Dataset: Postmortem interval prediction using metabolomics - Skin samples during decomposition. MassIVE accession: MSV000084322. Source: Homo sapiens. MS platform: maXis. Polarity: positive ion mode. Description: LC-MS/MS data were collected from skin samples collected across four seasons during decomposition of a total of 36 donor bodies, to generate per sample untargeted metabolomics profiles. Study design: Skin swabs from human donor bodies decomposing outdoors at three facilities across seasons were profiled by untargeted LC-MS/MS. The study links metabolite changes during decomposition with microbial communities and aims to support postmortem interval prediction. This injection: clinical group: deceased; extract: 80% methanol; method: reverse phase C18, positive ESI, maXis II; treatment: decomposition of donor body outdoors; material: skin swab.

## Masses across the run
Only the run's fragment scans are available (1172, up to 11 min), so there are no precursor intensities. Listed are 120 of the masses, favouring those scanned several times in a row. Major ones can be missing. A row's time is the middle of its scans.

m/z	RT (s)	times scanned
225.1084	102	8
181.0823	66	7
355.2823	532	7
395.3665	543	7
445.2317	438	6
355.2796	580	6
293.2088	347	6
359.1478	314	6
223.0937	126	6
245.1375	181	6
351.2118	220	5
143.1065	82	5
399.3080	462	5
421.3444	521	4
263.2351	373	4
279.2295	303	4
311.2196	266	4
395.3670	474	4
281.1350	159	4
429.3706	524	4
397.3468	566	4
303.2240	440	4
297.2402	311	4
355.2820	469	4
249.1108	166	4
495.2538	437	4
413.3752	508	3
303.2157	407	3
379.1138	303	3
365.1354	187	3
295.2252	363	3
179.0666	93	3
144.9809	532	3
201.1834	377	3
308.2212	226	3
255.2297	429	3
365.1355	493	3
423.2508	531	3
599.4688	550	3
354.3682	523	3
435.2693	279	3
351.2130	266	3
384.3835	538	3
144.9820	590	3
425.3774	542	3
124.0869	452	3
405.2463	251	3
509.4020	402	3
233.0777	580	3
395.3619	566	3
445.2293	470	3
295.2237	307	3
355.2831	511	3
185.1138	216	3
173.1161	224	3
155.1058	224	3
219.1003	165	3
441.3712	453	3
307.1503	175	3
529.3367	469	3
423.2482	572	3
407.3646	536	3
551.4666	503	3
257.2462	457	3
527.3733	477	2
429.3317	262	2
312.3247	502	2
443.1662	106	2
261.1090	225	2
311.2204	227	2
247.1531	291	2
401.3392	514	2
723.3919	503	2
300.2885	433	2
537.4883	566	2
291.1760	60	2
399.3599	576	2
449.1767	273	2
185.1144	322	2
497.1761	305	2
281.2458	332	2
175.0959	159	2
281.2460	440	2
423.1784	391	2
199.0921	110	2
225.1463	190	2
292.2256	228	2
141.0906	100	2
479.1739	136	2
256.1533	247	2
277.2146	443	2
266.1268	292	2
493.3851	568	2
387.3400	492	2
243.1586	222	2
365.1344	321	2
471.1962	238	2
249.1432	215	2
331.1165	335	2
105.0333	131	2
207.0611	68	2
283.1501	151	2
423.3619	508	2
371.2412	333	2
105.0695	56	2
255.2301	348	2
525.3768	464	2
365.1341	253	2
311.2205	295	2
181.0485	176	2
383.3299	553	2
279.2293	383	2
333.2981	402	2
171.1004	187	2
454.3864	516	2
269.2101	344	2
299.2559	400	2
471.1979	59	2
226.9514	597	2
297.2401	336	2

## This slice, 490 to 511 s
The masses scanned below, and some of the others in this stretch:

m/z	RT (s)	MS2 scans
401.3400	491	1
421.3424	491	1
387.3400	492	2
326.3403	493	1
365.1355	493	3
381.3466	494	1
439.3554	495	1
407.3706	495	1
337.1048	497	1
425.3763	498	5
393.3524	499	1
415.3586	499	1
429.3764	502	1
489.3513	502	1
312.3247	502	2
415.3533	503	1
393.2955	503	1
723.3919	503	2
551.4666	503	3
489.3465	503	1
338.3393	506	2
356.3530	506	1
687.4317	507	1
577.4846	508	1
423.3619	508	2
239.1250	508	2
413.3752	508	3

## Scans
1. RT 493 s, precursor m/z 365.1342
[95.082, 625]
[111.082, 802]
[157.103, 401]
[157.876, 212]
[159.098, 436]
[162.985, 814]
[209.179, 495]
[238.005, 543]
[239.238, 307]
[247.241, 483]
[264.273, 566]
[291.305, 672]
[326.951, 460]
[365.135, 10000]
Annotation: Ion formula C20H22NaO5+; adduct and structure open. This ion alone may not settle the call.

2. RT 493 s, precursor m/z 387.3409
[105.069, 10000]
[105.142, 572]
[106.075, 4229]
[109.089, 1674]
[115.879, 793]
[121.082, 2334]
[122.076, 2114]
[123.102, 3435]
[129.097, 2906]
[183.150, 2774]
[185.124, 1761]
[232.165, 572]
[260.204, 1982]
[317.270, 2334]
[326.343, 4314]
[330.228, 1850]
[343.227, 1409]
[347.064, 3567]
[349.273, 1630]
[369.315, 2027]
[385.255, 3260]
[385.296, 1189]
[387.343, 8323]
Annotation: Tentative composition C26H44NO+. The selected precursor is its M+1 isotope peak.

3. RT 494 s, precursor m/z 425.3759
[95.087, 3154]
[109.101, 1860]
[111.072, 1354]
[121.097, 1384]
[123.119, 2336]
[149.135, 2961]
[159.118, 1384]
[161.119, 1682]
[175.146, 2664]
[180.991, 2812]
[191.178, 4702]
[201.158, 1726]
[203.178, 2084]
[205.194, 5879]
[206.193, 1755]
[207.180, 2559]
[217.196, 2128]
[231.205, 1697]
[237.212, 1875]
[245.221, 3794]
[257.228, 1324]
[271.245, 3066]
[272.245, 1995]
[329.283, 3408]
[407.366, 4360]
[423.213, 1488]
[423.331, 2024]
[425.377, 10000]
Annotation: Ion formula C30H49O+; adduct and structure open.

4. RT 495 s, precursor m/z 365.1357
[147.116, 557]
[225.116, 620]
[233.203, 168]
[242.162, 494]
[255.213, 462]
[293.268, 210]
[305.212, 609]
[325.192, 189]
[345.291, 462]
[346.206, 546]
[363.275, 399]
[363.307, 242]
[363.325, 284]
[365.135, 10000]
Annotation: Tentative composition C20H22NaO5+. This ion alone may not settle the call.

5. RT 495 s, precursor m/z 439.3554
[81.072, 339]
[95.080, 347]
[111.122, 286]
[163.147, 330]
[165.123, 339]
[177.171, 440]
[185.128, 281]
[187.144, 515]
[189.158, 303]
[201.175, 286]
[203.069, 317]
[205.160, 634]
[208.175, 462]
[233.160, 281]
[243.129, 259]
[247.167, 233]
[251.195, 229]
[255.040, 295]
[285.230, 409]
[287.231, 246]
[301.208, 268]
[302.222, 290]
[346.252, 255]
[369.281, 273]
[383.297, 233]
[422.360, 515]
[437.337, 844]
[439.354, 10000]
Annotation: Tentative composition C30H47O2+. This scan alone may not settle the call.

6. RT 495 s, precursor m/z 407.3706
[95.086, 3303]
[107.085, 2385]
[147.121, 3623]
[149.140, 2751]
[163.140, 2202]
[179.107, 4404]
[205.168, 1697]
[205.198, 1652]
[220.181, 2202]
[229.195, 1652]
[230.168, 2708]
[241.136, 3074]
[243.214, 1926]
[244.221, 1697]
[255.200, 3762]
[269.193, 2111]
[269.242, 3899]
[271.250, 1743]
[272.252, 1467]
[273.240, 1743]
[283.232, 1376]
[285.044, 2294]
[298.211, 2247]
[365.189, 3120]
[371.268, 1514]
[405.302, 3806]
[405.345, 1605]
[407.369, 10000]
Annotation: By mass alone: 149.140 C5H17N4O+, 95.086 C7H11+.

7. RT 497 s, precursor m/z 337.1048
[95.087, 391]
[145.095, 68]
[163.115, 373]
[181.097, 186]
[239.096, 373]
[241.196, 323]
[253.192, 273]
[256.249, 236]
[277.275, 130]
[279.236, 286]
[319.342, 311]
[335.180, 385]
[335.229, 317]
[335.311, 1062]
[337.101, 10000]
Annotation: Tentative composition C18H18NaO5+. This ion alone may not settle the call.

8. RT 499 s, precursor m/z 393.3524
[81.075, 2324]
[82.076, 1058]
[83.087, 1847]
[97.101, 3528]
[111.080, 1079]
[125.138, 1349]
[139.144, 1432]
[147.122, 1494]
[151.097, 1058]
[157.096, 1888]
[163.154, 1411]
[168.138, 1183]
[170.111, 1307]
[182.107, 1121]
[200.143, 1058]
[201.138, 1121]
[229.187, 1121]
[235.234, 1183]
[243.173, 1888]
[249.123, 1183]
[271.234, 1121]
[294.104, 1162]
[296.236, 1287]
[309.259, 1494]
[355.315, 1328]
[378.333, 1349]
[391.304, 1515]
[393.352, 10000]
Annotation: By mass alone: 163.154 C6H19N4O+, 97.101 C7H13+, 83.087 C6H11+.

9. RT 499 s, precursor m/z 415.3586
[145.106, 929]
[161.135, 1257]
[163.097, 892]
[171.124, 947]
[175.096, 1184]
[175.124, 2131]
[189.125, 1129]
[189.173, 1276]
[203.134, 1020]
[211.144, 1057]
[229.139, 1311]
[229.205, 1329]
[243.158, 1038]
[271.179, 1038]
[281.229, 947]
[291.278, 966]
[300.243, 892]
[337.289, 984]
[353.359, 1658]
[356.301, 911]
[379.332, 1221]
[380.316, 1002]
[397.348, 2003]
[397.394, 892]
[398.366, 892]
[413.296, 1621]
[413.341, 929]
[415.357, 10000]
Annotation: Tentative composition C28H47O2+. This scan alone may not settle the call. Much of the strong signal is not assigned to this ion.

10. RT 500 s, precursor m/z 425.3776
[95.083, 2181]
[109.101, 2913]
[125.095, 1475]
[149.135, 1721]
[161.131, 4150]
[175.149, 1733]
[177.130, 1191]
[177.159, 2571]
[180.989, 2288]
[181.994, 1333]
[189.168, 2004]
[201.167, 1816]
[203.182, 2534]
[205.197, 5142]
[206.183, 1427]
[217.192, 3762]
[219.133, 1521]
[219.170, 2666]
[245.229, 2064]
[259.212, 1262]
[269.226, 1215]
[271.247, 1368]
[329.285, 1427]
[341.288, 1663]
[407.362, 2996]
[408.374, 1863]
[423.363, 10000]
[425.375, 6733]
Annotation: Ion formula C30H49O+; adduct and structure open.

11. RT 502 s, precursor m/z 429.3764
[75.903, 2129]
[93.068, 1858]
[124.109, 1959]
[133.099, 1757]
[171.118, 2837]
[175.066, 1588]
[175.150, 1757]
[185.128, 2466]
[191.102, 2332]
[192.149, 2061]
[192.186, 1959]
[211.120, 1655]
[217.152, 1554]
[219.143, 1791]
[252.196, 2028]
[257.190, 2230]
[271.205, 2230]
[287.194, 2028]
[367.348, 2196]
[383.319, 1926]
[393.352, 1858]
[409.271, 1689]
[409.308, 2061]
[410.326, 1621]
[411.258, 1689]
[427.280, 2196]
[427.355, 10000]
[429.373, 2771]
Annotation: Tentative composition C29H49O2+. This scan alone may not settle the call. Much of the strong signal is not assigned to this ion.

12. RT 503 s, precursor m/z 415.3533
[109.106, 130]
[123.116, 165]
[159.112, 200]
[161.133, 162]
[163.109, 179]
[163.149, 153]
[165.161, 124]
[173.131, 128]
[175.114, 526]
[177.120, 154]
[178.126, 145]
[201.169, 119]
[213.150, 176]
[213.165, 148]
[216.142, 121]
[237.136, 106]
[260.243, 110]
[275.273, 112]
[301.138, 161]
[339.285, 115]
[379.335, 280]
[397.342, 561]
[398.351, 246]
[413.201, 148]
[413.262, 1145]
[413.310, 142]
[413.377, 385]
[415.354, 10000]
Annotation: Tentative composition C28H47O2+. This scan alone may not settle the call.

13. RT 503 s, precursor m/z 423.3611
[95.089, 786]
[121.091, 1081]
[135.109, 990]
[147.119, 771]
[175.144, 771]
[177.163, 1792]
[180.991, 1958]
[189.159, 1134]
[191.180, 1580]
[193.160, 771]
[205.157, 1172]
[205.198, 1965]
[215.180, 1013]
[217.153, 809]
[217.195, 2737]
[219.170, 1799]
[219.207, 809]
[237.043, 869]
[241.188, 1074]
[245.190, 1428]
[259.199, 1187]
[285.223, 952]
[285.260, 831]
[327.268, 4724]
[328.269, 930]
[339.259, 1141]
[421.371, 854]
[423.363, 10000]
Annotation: Tentative composition C30H47O+.

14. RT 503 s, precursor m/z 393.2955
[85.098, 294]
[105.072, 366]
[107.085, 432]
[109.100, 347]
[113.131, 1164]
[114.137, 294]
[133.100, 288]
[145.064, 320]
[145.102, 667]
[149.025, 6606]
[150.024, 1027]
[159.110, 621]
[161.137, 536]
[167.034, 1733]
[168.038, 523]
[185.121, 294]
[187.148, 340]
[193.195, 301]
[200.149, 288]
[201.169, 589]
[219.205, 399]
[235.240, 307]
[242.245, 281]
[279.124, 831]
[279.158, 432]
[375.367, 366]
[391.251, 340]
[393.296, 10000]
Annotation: Tentative composition C24H41O4+. This scan alone may not settle the call.
Fragment ions: 105.072 C8H9+; 107.085 C8H11+; 109.100 C8H13+; 133.100 C10H13+; 145.064 C10H9O+; 145.102 C11H13+; 149.025 C8H5O3+; 167.034 C8H7O4+; 187.148 C14H19+; 193.195 C14H25+; 235.240 C17H31+; 279.158 C16H23O4+

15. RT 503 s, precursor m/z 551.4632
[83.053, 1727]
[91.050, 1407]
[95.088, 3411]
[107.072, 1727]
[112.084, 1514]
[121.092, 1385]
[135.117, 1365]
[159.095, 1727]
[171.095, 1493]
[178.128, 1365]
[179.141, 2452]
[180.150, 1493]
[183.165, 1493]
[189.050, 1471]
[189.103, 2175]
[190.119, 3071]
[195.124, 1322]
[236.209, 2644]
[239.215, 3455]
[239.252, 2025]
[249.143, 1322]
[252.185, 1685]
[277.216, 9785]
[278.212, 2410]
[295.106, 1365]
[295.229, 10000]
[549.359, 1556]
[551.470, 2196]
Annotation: Tentative composition C34H63O5+. This scan alone may not settle the call. Much of the strong signal is not assigned to this ion.

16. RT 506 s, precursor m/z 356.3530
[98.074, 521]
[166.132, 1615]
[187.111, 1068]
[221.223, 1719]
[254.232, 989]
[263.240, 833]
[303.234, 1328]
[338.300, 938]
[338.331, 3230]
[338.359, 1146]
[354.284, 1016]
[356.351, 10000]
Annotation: Tentative composition C22H46NO2+. This scan alone may not settle the call.

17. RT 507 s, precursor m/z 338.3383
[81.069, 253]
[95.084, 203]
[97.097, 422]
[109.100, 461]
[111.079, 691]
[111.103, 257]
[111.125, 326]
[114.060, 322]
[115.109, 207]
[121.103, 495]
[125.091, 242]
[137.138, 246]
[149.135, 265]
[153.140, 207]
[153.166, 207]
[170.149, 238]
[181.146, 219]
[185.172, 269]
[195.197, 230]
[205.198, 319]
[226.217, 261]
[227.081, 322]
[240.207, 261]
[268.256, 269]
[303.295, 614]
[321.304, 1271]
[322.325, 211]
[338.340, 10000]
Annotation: Tentative composition C22H44NO+. This scan alone may not settle the call.

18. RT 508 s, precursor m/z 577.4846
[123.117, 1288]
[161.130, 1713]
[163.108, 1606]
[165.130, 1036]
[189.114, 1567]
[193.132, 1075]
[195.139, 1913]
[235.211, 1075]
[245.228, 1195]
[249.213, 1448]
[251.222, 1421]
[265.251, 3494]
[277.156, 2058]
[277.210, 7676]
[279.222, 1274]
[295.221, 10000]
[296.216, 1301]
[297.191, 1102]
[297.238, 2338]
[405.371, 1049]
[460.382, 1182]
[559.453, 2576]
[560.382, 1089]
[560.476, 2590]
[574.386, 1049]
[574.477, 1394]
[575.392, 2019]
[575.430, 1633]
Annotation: Ion formula C36H65O5+; adduct and structure open. This scan alone may not settle the call. Much of the strong signal is not assigned to this ion.

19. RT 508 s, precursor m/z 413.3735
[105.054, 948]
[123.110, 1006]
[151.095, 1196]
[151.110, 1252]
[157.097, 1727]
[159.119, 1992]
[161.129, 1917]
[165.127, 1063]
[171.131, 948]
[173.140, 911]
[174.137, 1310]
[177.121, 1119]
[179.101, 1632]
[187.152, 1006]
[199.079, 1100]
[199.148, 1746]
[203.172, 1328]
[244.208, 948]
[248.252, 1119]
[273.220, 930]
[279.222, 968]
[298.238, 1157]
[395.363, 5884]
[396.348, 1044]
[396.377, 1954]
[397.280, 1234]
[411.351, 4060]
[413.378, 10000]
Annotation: Ion formula C29H49O+; adduct and structure open. This scan alone may not settle the call.

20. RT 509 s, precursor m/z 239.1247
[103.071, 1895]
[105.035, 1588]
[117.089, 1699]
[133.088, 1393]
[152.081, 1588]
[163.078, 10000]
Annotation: Tentative composition C13H19O4+. This scan alone may not settle the call. Much of the strong signal is not assigned to this ion.

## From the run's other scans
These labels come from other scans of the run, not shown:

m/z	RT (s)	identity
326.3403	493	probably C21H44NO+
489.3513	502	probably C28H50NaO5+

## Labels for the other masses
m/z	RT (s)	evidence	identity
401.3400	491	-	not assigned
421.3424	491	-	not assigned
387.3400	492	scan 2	perhaps an isotope peak of C26H44NO+
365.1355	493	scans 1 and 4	probably C20H22NaO5+
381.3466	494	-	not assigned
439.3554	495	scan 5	tentatively C30H47O2+
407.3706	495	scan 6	not assigned
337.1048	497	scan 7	tentatively C18H18NaO5+
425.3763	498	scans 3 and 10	probably C30H49O+
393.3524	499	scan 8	not assigned
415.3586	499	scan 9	tentatively C28H47O2+ (the spectrum may be mixed)
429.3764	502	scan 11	tentatively C29H49O2+ (the spectrum may be mixed)
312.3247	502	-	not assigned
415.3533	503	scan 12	tentatively C28H47O2+
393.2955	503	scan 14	tentatively C24H41O4+
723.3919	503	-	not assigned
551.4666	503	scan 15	tentatively C34H63O5+ (the spectrum may be mixed)
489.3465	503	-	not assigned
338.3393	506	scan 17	tentatively C22H44NO+
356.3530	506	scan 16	tentatively C22H46NO2+
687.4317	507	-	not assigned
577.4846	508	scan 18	probably C36H65O5+ (the spectrum may be mixed)
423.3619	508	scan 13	tentatively C30H47O+
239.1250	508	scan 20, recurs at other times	tentatively C13H19O4+ (the spectrum may be mixed) (perhaps background, or a peak's tail)
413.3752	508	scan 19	probably C29H49O+